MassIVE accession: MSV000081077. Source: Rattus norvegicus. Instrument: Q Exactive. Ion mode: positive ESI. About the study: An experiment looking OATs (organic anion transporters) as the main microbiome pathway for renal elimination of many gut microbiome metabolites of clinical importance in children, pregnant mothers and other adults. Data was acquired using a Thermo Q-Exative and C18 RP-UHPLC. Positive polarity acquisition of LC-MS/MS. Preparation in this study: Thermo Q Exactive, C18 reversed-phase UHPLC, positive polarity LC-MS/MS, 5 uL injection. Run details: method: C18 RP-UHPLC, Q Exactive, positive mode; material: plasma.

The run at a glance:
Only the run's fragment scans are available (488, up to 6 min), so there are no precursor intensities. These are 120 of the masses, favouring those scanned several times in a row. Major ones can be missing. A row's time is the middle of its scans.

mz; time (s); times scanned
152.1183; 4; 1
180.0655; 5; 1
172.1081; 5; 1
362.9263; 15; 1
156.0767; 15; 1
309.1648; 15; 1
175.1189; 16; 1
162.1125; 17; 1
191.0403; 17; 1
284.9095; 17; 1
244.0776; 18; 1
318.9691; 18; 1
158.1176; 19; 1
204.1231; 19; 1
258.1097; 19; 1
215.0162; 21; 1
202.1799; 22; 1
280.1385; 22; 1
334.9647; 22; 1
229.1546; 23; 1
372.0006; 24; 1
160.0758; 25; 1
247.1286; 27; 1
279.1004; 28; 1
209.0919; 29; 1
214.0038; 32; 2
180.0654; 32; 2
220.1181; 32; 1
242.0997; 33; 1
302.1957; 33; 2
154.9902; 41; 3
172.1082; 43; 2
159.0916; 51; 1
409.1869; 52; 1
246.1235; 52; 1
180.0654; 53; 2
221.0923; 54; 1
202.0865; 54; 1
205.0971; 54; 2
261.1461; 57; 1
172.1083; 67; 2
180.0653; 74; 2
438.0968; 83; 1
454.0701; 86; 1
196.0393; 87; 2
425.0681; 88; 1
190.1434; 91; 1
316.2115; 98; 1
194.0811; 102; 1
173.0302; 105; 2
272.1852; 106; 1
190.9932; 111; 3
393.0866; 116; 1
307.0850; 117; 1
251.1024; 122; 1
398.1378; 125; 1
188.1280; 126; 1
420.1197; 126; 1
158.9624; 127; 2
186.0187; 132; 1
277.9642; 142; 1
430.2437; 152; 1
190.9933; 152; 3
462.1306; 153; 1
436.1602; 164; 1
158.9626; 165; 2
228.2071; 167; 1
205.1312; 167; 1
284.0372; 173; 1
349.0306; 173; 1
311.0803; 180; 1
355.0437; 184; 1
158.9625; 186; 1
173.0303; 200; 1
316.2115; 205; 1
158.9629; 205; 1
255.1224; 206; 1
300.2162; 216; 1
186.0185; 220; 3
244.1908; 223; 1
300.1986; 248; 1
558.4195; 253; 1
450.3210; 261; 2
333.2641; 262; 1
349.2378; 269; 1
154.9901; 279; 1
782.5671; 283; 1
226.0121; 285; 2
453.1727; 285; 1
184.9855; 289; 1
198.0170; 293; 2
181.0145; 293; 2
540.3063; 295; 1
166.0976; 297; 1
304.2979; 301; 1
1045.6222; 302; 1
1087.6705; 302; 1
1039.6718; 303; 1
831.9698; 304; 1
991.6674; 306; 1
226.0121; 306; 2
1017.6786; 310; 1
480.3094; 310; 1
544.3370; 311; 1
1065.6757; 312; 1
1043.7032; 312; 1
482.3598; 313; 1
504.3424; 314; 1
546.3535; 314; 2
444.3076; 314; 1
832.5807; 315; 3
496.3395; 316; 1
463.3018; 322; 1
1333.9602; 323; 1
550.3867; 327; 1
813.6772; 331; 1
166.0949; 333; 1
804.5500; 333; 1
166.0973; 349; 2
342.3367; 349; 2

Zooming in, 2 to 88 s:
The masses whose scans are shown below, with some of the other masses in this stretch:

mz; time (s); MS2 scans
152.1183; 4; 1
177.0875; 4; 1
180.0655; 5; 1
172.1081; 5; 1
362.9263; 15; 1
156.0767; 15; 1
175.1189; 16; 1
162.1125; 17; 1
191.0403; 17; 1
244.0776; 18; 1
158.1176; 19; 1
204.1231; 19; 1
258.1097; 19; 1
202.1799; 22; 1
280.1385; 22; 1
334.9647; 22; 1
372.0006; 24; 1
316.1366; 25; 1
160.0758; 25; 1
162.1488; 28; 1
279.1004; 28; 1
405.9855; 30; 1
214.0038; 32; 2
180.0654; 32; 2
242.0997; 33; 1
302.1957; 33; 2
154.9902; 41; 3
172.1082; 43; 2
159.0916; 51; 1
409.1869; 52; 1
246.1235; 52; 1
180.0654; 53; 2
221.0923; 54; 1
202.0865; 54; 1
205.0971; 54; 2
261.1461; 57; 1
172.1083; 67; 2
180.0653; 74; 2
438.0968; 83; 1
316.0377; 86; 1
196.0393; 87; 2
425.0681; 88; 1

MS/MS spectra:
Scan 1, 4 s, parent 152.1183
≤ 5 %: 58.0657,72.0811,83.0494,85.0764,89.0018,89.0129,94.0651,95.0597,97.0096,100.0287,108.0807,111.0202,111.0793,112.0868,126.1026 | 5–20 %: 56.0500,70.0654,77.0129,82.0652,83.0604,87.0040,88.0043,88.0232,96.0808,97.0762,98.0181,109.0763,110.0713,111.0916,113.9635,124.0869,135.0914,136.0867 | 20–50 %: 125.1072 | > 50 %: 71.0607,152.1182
Ion formula C8H14N3+; adduct and structure open. Estimated probability 0.94.
Peak assignments: 152.1182 precursor | 136.0867 C7H10N3+ | 135.0914 C8H11N2+ | 125.1072 C7H13N2+ | 124.0869 C6H10N3+ | 112.0868 C5H10N3+ | 111.0916 C6H11N2+ | 110.0713 C5H8N3+ | 109.0763 C6H9N2+ | 97.0762 C5H9N2+ | 96.0808 C6H10N+ | 83.0604 C4H7N2+ | 82.0652 C5H8N+ | 77.0129 C4HN2+ | 71.0607 C3H7N2+ | 70.0654 C4H8N+ | 56.0500 C3H6N+

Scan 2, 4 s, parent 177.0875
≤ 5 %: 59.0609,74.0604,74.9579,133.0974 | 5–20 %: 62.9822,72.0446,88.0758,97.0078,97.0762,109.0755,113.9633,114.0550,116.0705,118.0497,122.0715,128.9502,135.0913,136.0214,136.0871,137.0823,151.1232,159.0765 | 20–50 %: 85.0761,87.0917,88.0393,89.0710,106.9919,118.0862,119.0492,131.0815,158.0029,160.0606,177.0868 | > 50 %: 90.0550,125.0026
Ion formula C6H13N2O4+; adduct and structure open. Estimated probability 0.92. Class: Carboxylic acids and derivatives.
Peak assignments: 177.0868 precursor | 160.0606 C6H10NO4+ | 159.0765 C6H11N2O3+ | 133.0974 C5H13N2O2+ | 131.0815 C5H11N2O2+ | 118.0862 C5H12NO2+ | 118.0497 C4H8NO3+ | 116.0705 C5H10NO2+ | 114.0550 C5H8NO2+ | 97.0762 C5H9N2+ | 90.0550 C3H8NO2+ | 89.0710 C3H9N2O+ | 88.0758 C4H10NO+ | 88.0393 C3H6NO2+ | 87.0917 C4H11N2+ | 85.0761 C4H9N2+ | 74.0604 C3H8NO+ | 72.0446 C3H6NO+ | 59.0609 C2H7N2+

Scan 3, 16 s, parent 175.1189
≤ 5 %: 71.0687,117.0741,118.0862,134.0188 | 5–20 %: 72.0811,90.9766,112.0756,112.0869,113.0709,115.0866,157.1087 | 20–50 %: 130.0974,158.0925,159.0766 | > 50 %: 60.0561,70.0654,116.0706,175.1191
C6H14N4O2, seen as [M+H]+. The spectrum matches Arginine, C(CNC(=N)N)CC(N)C(=O)O (MSI level 2). (Carboxylic acids and derivatives).
Peak assignments: 175.1191 precursor | 158.0925 C6H12N3O2+ | 157.1087 C6H13N4O+ | 130.0974 C5H12N3O+ | 116.0706 C5H10NO2+ | 115.0866 C5H11N2O+ | 113.0709 C5H9N2O+ | 112.0869 C5H10N3+ | 72.0811 C4H10N+ | 70.0654 C4H8N+

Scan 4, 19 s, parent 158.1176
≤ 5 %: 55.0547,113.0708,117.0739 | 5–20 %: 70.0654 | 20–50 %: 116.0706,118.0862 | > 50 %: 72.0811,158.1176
Best ion formula, uncertain: C8H16NO2+. Estimated probability 0.86.
Peak assignments: 158.1176 precursor | 118.0862 C5H12NO2+ | 116.0706 C5H10NO2+ | 72.0811 C4H10N+ | 70.0654 C4H8N+

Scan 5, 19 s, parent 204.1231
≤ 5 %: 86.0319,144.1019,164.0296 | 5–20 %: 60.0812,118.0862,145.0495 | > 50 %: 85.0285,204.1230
C9H18NO4, seen as [M]+. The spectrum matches Acetylcarnitine, CC(=O)OC(CC(=O)O)C[N+](C)(C)C (MSI level 2). In shorthand, CAR 2:0. (Fatty Acyls).
Peak assignments: 204.1230 precursor | 145.0495 C6H9O4+ | 144.1019 C7H14NO2+ | 85.0285 C4H5O2+ acylcarnitine marker | 60.0812 C3H10N+ protonated trimethylamine

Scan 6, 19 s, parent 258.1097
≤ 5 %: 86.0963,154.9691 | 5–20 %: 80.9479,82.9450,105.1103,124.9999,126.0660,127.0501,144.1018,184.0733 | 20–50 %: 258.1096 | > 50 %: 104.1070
Ion formula C8H21NO6P+; adduct and structure open. Estimated probability 1.00. Class: Glycerophospholipids.
Peak assignments: 258.1096 precursor | 184.0733 C5H15NO4P+ | 144.1018 C7H14NO2+ | 124.9999 C2H6O4P+ | 104.1070 C5H14NO+ | 86.0963 C5H12N+

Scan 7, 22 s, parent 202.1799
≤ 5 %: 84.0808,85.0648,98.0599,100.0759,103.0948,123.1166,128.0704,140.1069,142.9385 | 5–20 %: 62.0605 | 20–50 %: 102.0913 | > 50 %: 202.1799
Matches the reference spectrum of 4-Hydroxy-1-(2-hydroxyethyl)-2,2,6,6-tetramethylpiperidine. Formula C11H23NO2, ion [M+H]+, structure CC1(C)CC(O)CC(C)(C)N1CCO.
Peak assignments: 202.1799 precursor | 123.1166 C9H15+ | 102.0913 C5H12NO+ | 85.0648 C5H9O+ | 84.0808 C5H10N+ tetrahydropyridinium (piperidine type) | 62.0605 C2H8NO+

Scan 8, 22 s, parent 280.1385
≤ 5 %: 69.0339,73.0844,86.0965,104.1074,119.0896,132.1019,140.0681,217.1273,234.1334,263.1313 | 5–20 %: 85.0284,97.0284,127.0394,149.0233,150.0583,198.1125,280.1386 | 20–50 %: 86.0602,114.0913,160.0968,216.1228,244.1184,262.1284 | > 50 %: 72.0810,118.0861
Ion C11H22NO7+, likely [M+H]+ of C11H21NO7; structure open. Estimated probability 0.95. Class: Carboxylic acids and derivatives.
Peak assignments: 280.1386 precursor | 262.1284 C11H20NO6+ | 244.1184 C11H18NO5+ | 234.1334 C10H20NO5+ | 216.1228 C10H18NO4+ | 198.1125 C10H16NO3+ | 160.0968 C7H14NO3+ | 149.0233 C8H5O3+ | 127.0394 C6H7O3+ | 118.0861 C5H12NO2+ | 114.0913 C6H12NO+ | 97.0284 C5H5O2+ | 86.0602 C4H8NO+ | 85.0284 C4H5O2+ | 72.0810 C4H10N+
Possible structures for C11H21NO7 [M+H]+ (probability): CC(C)C(NC(C=O)C(O)C(O)C(O)CO)C(=O)O: 0.14 | N-(1-deoxy-fructopyranos-1-yl)-valine betaine, CC(C)C(NCC1(O)OCC(O)C(O)C1O)C(=O)O: 0.10 | CC(C)C(NCC(=O)C(O)C(O)C(O)CO)C(=O)O: 0.07 | N-(1-Deoxy-1-fructosyl)valine, CC(C)C(NCC1(O)OC(CO)C(O)C1O)C(=O)O: 0.05 | CC(C)C(NC1OC(CO)C(O)C(O)C1O)C(=O)O: 0.04 | not listed: 0.60

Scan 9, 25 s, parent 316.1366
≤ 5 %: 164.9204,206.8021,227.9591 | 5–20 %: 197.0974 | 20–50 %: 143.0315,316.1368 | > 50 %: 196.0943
Ion C12H23NNaO7+, likely [M+Na]+ of C12H23NO7; structure open. Estimated probability 0.97.
Peak assignments: 316.1368 precursor | 196.0943 C8H15NNaO3+ | 143.0315 C4H8NaO4+

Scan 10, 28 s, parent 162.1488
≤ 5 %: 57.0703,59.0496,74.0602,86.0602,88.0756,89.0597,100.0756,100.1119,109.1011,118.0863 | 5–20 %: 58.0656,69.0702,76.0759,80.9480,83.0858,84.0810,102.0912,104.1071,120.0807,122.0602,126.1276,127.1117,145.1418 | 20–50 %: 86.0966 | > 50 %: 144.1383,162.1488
Ion formula C8H20NO2+; adduct and structure open. Estimated probability 0.99.
Peak assignments: 162.1488 precursor | 144.1383 C8H18NO+ | 127.1117 C8H15O+ | 126.1276 C8H16N+ | 104.1071 C5H14NO+ | 102.0912 C5H12NO+ | 88.0756 C4H10NO+ | 86.0966 C5H12N+ | 86.0602 C4H8NO+ | 84.0810 C5H10N+ | 83.0858 C6H11+ | 76.0759 C3H10NO+ | 69.0702 C5H9+ | 59.0496 C3H7O+ | 58.0656 C3H8N+ | 57.0703 C4H9+

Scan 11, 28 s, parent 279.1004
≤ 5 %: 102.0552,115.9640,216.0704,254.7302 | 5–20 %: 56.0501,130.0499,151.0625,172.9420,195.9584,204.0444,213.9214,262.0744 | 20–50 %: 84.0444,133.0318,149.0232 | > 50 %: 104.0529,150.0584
C10H18N2O5S, [M+H]+: gamma-Glutamylmethionine or an isomer (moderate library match). CSCCC(NC(=O)CCC(N)C(=O)O)C(=O)O. Compound class: Organic acids and derivatives / Carboxylic acids and derivatives.
Peak assignments: 262.0744 C10H16NO5S+ | 150.0584 C5H12NO2S+ | 133.0318 C5H9O2S+ | 130.0499 C5H8NO3+ | 104.0529 C4H10NS+ | 102.0552 C4H8NO2+ | 84.0444 C4H6NO+ | 56.0501 C3H6N+

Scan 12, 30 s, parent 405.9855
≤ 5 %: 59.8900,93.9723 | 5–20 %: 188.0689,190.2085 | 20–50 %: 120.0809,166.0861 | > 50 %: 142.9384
Tentative formulas, best first: C11H15KNO9P2+ 0.09. Low-mass fragments fit 120.0809 C8H10N+.

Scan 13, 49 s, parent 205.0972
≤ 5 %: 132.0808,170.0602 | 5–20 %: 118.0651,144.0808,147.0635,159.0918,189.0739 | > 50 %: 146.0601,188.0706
Level 2: Tryptophan | C11H12N2O2 | [M+H]+ | NC(Cc1c[nH]c2ccccc12)C(=O)O The isomer O=C(O)CNCc1c[nH]c2ccccc12 fits about as well. Compound class: Organoheterocyclic compounds / Indoles and derivatives.
Peak assignments: 188.0706 C11H10NO2+ | 170.0602 C11H8NO+ | 159.0918 C10H11N2+ | 146.0601 C9H8NO+ | 144.0808 C10H10N+ | 132.0808 C9H10N+ | 118.0651 C8H8N+

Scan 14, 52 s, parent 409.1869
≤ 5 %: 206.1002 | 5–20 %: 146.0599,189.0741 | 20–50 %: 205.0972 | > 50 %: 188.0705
Comes out with scan 13, and together they fit one molecule, C11H12N2O2, as [M+H]+ there and [2M+H]+ here. That would make the ion C22H25N4O4+.
Peak assignments: 205.0972 C11H13N2O2+ | 188.0705 C11H10NO2+ | 146.0599 C9H8NO+

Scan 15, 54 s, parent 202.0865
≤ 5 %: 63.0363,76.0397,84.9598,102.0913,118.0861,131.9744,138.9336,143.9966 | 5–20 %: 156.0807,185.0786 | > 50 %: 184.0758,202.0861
Tentative formulas, best first: C12H12NO2+ 0.95. Top candidate: [M+H]+ of C12H11NO2. If C12H12NO2+: peaks explained: 184.0758 C12H10NO+, 156.0807 C11H10N+. Precursor loses H2O to 184.0758, CH2O2 to 156.0807.

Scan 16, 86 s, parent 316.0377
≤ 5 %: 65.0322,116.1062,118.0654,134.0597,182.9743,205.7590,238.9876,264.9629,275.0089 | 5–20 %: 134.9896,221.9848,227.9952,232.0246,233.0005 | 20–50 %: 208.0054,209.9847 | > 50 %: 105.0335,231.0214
Tentative formulas, best first: C14H10N3O4S+ 0.11.

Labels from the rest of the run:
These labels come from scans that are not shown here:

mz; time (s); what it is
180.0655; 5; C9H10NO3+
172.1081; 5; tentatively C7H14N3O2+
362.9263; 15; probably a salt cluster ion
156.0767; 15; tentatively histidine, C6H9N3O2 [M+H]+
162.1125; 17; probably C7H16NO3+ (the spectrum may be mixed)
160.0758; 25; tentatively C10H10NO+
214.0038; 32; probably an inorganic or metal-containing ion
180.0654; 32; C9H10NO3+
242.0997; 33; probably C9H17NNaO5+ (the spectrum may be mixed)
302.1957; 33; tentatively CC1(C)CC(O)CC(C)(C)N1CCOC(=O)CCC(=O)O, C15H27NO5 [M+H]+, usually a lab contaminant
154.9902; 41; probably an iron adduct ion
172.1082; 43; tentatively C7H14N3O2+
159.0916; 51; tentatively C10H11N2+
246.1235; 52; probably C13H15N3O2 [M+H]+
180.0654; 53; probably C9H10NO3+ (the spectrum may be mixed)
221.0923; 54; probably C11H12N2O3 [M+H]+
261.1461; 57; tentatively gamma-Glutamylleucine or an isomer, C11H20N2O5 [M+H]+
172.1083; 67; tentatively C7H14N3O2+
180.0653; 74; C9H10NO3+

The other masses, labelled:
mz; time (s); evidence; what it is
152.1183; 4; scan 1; C8H14N3+
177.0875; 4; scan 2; C6H13N2O4+
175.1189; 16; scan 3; putatively Arginine, C6H14N4O2 [M+H]+
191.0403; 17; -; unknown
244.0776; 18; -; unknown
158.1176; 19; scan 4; tentatively C8H16NO2+
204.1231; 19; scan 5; putatively Acetylcarnitine, C9H18NO4 [M]+
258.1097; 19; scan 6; C8H21NO6P+
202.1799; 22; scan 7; putatively 4-Hydroxy-1-(2-hydroxyethyl)-2,2,6,6-tetramethylpiperidine, C11H23NO2 [M+H]+, usually a lab contaminant
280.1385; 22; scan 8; probably C11H21NO7 [M+H]+
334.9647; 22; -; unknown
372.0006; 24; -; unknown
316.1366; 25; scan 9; probably C12H23NO7 [M+Na]+
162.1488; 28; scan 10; C8H20NO2+
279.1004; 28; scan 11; tentatively gamma-Glutamylmethionine or an isomer, C10H18N2O5S [M+H]+
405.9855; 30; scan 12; unknown
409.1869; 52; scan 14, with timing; probably [2M+H]+ of the molecule that gives 205.0971 (putatively Tryptophan or an isomer)
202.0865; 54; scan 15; unknown
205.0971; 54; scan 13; putatively Tryptophan or an isomer, C11H12N2O2 [M+H]+
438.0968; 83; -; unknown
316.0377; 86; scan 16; unknown
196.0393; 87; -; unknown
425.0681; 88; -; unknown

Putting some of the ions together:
- At 54 s, 2 masses probably come from one molecule, putatively Tryptophan or an isomer (C11H12N2O2): 205.0971 [M+H]+ and 409.1869 [2M+H]+.